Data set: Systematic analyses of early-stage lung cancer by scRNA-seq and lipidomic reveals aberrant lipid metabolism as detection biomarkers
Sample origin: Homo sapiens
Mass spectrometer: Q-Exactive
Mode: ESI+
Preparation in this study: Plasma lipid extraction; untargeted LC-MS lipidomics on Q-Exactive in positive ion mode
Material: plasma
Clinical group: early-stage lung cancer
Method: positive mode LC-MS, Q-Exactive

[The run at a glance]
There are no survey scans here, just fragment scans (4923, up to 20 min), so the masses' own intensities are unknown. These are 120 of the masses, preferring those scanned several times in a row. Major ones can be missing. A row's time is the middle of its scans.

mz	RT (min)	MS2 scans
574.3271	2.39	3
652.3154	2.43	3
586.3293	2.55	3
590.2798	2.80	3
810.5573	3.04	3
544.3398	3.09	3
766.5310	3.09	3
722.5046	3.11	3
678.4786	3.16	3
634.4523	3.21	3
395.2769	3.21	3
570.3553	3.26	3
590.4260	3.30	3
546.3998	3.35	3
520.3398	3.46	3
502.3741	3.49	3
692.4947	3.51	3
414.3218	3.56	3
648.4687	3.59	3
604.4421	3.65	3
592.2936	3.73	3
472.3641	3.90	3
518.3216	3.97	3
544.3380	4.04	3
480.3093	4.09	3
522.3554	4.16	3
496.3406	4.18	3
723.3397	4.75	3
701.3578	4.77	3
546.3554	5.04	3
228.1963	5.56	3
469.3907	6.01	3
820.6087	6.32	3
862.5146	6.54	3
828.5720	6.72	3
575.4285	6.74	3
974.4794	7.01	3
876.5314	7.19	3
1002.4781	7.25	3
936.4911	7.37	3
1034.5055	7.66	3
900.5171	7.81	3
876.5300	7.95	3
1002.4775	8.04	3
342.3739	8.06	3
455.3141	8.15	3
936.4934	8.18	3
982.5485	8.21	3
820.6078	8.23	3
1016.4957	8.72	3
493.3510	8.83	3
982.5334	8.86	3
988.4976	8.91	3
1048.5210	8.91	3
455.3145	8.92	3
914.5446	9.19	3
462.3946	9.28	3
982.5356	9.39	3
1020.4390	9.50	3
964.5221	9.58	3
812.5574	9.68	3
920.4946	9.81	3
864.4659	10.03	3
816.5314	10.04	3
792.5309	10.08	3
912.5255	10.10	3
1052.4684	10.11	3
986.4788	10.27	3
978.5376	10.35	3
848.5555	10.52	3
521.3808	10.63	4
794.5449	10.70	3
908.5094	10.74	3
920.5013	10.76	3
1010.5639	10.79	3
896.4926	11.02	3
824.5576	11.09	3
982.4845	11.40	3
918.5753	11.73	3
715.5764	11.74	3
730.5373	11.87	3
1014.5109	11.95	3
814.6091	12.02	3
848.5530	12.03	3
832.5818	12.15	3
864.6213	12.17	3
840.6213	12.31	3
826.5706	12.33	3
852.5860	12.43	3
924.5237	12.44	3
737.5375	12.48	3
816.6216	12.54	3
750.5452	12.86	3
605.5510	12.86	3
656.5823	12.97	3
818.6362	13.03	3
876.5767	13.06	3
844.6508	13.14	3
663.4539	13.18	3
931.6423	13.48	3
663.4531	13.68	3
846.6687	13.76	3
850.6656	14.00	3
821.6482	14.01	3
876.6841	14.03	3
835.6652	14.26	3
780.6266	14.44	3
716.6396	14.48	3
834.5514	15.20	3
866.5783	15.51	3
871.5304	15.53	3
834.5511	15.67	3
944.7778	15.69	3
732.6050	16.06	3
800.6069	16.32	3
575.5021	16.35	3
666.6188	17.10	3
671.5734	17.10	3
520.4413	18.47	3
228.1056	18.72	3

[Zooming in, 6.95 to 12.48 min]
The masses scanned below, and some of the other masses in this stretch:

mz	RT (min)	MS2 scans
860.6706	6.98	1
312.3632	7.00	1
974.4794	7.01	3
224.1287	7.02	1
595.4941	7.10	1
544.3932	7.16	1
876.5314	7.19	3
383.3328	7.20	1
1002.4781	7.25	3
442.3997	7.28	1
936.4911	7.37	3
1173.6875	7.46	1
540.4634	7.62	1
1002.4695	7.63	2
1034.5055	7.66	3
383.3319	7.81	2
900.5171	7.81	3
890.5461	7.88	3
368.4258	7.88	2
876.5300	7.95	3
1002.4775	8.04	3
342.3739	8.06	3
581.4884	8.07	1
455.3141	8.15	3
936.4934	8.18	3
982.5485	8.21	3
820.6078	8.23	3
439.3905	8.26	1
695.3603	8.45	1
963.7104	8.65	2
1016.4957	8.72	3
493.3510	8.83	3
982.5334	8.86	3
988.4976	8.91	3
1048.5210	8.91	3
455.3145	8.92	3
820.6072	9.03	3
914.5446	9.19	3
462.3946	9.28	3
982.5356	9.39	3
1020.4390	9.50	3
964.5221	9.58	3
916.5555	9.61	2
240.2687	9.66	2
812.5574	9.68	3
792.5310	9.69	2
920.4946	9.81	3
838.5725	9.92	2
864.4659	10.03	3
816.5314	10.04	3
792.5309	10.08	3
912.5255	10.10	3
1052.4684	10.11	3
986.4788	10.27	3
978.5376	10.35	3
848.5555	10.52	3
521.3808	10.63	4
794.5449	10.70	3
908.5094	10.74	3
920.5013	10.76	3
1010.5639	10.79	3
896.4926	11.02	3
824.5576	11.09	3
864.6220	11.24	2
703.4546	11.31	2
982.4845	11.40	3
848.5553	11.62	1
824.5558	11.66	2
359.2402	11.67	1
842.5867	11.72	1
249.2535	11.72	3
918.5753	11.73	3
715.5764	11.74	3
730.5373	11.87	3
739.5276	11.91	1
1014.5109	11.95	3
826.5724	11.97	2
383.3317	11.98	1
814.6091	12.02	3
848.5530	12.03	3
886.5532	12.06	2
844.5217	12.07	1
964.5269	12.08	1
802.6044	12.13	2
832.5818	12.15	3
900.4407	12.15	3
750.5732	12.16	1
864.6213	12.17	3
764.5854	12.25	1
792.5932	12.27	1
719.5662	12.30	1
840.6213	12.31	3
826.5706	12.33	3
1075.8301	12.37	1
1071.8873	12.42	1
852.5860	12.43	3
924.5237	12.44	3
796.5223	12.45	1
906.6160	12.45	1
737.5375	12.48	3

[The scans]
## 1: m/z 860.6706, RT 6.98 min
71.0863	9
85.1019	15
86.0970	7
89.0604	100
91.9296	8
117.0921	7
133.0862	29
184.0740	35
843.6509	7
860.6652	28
By mass alone: 89.0604 C4H9O2+, 86.0970 C5H12N+, 85.1019 C6H13+, 71.0863 C5H11+. Commonly read as 89.0604 (polyethylene glycol unit), though other structures fit.

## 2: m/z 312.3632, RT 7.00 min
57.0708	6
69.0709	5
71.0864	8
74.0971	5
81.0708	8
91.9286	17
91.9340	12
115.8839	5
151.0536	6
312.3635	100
Best ion formula, uncertain: C21H46N+. A better scan would help confirm this.

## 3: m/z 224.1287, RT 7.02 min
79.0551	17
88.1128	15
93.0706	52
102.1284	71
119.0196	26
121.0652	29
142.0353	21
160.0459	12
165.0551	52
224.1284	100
The ion is C12H18NO3+.
Assigned peaks: 224.1284: C12H18NO3+ precursor; 165.0551: C9H9O3+ (loss of C3H9N); 121.0652: C8H9O+; 93.0706: C7H9+; 88.1128: C5H14N+; 79.0551: C6H7+

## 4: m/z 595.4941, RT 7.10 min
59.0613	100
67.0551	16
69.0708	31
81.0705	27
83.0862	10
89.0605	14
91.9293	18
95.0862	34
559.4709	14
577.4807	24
Best ion formula, uncertain: C36H67O6+. A better scan would help confirm this.
Assigned peaks: 559.4709: C36H63O4+ (loss of 2 H2O); 95.0862: C7H11+; 83.0862: C6H11+; 81.0705: C6H9+; 69.0708: C5H9+; 67.0551: C5H7+

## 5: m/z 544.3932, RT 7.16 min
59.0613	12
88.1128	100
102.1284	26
By mass alone: 102.1284 C6H16N+, 88.1128 C5H14N+, 59.0613 C2H7N2+.

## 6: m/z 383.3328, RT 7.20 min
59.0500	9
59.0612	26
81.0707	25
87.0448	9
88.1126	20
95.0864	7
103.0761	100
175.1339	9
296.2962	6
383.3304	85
Best ion formula, uncertain: C27H43O+. This spectrum alone may not be enough to confirm it. Much of the strong signal is not assigned to this ion.

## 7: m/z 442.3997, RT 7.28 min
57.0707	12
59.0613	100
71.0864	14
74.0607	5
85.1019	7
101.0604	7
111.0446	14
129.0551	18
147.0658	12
Formula candidates: C25H52N3O3+ 0.62. If right, neutral C25H51N3O3, [M+H]+. Under C25H52N3O3+: assigned ions: 129.0551 C6H9O3+, 111.0446 C6H7O2+, 101.0604 C5H9O2+, 85.1019 C6H13+, 74.0607 C3H8NO+, 71.0864 C5H11+, 59.0613 C2H7N2+, 57.0707 C4H9+.

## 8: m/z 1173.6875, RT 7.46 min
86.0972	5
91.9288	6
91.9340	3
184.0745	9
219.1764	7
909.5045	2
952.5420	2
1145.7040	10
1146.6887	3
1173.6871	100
Precursor loses CO to 1145.7040. By mass alone: 86.0972 C5H12N+.

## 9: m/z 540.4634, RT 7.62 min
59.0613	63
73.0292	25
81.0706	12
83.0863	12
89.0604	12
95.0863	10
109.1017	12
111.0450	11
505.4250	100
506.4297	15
Best ion formula, uncertain: C32H62NO5+. This spectrum alone may not be enough to confirm it.
Assigned peaks: 505.4250: C32H57O4+ (loss of H2O + NH3); 111.0450: C6H7O2+; 109.1017: C8H13+; 95.0863: C7H11+; 83.0863: C6H11+; 81.0706: C6H9+; 73.0292: C3H5O2+

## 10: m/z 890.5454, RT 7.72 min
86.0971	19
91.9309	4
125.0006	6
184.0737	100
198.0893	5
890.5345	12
Best ion formula, uncertain: C47H82NNaO11P+. Another ion of the same compound would help confirm this.
Assigned peaks: 86.0971: C5H12N+

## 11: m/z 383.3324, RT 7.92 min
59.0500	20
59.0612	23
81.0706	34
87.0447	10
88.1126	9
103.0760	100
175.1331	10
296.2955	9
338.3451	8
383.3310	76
By mass alone: 88.1126 C5H14N+, 87.0447 C4H7O2+, 81.0706 C6H9+, 59.0612 C2H7N2+, 59.0500 C3H7O+.

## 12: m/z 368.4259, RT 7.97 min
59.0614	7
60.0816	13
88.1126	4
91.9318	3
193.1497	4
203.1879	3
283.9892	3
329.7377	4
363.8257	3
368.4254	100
Best ion formula, uncertain: C25H54N+.

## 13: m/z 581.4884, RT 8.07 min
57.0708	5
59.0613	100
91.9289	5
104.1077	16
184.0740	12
Formula candidates: C34H65N2O5+ 0.49. By mass alone: 104.1077 C5H14NO+, 59.0613 C2H7N2+. Commonly read as 104.1077 (choline), though other structures fit.

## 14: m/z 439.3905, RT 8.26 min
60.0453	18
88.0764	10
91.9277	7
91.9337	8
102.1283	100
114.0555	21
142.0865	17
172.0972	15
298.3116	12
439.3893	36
Formula candidates: C26H51N2O3+ 0.49. By mass alone: 114.0555 C5H8NO2+, 102.1283 C6H16N+, 88.0764 C4H10NO+, 60.0453 C2H6NO+.

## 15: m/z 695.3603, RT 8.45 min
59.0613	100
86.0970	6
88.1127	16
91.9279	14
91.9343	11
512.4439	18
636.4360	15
By mass alone: 88.1127 C5H14N+, 86.0970 C5H12N+, 59.0613 C2H7N2+.

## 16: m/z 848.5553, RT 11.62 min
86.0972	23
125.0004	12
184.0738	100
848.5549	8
Tentatively the lipid PC 38:4 (C46H84NO8P, [M+K]+). Another ion of the same compound would help confirm this.
Assigned peaks: 848.5549: C46H84KNO8P+ precursor; 86.0972: C5H12N+

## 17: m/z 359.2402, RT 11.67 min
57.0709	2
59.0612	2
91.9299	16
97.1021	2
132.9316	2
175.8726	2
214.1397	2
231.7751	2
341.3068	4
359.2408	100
The ion is C17H36NaO6+. Another ion of the same compound would help confirm this.

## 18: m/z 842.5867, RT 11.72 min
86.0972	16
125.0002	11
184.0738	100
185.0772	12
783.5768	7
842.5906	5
Tentatively the lipid PC 38:4;O2 (C46H84NO10P, [M+H]+).
Assigned peaks: 842.5906: C46H85NO10P+ precursor; 184.0738: C5H15NO4P+; 125.0002: C2H6O4P+; 86.0972: C5H12N+

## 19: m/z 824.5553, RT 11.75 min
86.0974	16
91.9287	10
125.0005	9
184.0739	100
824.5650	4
Likely the lipid PC 36:2 (C44H84NO8P, [M+K]+). Another ion of the same compound would help confirm this.
Assigned peaks: 824.5650: C44H84KNO8P+ precursor; 86.0974: C5H12N+

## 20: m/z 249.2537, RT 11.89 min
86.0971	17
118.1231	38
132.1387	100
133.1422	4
By mass alone: 132.1387 C7H18NO+, 118.1231 C6H16NO+.

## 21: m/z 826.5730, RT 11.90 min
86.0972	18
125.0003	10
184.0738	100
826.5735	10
Best ion formula, uncertain: C49H81NO7P+. Another ion of the same compound would help confirm this.
Assigned peaks: 826.5735: C49H81NO7P+ precursor; 184.0738: C5H15NO4P+; 125.0003: C2H6O4P+; 86.0972: C5H12N+

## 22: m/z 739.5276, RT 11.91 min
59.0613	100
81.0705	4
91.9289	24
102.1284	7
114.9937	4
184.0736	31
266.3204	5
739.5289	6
By mass alone: 102.1284 C6H16N+, 59.0613 C2H7N2+.

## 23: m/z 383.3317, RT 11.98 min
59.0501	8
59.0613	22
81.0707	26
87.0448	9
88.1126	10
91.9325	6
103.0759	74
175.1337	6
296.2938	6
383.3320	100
Best ion formula, uncertain: C27H43O+. This spectrum alone may not be enough to confirm it.

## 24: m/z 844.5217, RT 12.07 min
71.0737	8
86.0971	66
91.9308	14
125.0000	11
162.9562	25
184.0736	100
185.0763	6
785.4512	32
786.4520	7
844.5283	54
Precursor loses C3H9N to 785.4512. By mass alone: 86.0971 C5H12N+.

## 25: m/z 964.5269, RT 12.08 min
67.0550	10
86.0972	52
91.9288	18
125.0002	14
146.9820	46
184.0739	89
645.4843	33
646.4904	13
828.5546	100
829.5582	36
By mass alone: 86.0972 C5H12N+, 67.0550 C5H7+.

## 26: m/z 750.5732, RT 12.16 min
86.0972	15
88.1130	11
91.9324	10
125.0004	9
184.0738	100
By mass alone: 88.1130 C5H14N+, 86.0972 C5H12N+.

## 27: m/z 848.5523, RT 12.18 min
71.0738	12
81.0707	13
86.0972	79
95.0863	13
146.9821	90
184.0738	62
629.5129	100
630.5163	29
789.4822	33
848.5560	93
Precursor loses C3H9N to 789.4822. By mass alone: 95.0863 C7H11+, 86.0972 C5H12N+, 81.0707 C6H9+.

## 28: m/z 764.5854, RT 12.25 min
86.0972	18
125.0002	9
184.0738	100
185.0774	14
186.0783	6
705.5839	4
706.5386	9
Tentatively the lipid PC 33:0;O (C41H82NO9P, [M+H]+). A better scan would help confirm this.
Assigned peaks: 706.5386: C38H77NO8P+ (loss of C3H6O); 705.5839: C40H82O7P+ (loss of CHNO2); 184.0738: C5H15NO4P+; 125.0002: C2H6O4P+; 86.0972: C5H12N+

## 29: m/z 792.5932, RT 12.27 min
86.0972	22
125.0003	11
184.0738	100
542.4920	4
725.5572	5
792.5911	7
Likely the lipid PC O-38:6 (C46H82NO7P, [M+H]+).
Assigned peaks: 792.5911: C46H83NO7P+ precursor; 725.5572: C42H78O7P+ (loss of C4H5N); 184.0738: C5H15NO4P+; 125.0003: C2H6O4P+; 86.0972: C5H12N+

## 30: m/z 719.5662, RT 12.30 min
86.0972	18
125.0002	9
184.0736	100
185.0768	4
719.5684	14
Ion C39H80N2O7P+, likely [M+H]+ of C39H79N2O7P; structure open.
Assigned peaks: 719.5684: C39H80N2O7P+ precursor; 184.0736: C5H15NO4P+; 125.0002: C2H6O4P+; 86.0972: C5H12N+

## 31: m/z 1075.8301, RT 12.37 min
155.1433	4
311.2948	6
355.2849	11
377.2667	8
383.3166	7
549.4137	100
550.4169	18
The ion is C62H116NaO12+. Much of the strong signal is not assigned to this ion.

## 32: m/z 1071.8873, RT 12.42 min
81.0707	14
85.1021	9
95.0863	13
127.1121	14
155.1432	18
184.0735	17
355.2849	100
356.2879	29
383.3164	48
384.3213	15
By mass alone: 95.0863 C7H11+, 85.1021 C6H13+, 81.0707 C6H9+.

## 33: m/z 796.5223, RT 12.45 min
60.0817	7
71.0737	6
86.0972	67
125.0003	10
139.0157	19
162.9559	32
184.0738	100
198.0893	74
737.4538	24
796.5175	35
Precursor loses C3H9N to 737.4538. By mass alone: 86.0972 C5H12N+, 60.0817 C3H10N+.

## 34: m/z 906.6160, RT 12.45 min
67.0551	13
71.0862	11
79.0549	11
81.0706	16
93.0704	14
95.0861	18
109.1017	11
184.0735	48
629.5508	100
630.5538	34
By mass alone: 109.1017 C8H13+, 95.0861 C7H11+, 93.0704 C7H9+, 81.0706 C6H9+, 79.0549 C6H7+, 71.0862 C5H11+, 67.0551 C5H7+.

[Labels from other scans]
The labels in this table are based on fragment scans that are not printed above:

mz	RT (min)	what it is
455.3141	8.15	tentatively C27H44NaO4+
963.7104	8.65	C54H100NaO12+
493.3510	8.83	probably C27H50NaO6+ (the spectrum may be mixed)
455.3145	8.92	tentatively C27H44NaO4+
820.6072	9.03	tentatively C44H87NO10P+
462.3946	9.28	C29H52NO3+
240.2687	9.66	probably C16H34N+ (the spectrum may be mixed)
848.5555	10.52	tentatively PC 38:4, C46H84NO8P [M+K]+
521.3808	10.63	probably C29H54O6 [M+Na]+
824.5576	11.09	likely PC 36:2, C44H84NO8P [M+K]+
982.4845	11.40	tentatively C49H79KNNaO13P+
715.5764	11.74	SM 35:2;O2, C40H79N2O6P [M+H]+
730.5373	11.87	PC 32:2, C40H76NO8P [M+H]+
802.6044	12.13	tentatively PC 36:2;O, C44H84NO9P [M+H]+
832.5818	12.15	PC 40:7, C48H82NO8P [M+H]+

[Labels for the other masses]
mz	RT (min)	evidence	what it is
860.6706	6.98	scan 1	unlabelled
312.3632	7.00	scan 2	tentatively C21H46N+
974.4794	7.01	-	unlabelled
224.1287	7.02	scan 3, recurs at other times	C12H18NO3+ (perhaps background, or a peak's tail)
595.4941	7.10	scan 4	tentatively C36H67O6+
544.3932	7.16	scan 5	unlabelled
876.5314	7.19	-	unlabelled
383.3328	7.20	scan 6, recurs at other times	tentatively C27H43O+ (the spectrum may be mixed) (perhaps background, or a peak's tail)
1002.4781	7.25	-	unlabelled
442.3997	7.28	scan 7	unlabelled
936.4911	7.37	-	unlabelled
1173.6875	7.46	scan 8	unlabelled
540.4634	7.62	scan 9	tentatively C32H62NO5+
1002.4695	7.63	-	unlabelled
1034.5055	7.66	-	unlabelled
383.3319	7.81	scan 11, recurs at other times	unlabelled (perhaps background, or a peak's tail)
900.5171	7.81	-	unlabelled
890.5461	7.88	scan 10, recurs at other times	tentatively C47H82NNaO11P+ (perhaps background, or a peak's tail)
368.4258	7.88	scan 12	tentatively C25H54N+
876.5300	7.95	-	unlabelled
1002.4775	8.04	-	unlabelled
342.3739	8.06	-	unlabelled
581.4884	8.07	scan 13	unlabelled
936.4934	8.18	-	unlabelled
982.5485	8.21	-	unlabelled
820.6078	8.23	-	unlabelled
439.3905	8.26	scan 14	unlabelled
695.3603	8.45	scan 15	unlabelled
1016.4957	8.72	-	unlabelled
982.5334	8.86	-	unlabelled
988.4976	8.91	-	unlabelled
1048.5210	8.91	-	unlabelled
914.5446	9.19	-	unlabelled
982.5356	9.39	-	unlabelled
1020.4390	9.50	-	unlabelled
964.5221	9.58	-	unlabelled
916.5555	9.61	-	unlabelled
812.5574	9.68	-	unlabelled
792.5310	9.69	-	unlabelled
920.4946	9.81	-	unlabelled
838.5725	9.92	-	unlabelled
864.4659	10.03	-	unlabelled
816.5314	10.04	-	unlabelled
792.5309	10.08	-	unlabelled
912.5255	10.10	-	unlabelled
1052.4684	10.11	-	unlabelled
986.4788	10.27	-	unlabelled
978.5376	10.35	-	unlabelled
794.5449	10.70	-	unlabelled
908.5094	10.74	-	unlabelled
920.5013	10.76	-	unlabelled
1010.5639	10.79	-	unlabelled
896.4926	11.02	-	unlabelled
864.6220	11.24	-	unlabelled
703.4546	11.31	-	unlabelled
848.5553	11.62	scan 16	tentatively PC 38:4, C46H84NO8P [M+K]+
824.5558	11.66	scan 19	likely PC 36:2, C44H84NO8P [M+K]+
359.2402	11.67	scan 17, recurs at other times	probably C17H36NaO6+ (perhaps background, or a peak's tail)
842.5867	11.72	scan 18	tentatively PC 38:4;O2, C46H84NO10P [M+H]+
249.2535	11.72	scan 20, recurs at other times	unlabelled (perhaps background, or a peak's tail)
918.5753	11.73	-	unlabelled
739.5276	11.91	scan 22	unlabelled
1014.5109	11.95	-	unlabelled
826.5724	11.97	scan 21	tentatively C49H81NO7P+
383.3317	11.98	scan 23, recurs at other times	tentatively C27H43O+ (perhaps background, or a peak's tail)
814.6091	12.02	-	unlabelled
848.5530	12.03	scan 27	unlabelled
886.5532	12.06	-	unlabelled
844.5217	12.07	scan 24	unlabelled
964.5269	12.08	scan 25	unlabelled
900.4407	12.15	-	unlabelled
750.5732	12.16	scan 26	unlabelled
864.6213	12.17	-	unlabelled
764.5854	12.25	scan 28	tentatively PC 33:0;O, C41H82NO9P [M+H]+
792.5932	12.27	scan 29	likely PC O-38:6, C46H82NO7P [M+H]+
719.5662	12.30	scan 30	probably C39H79N2O7P [M+H]+
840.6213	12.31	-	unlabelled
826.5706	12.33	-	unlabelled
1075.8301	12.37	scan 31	probably C62H116NaO12+ (the spectrum may be mixed)
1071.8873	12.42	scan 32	unlabelled
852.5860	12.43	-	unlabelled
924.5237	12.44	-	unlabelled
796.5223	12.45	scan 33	unlabelled
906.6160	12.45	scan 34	unlabelled
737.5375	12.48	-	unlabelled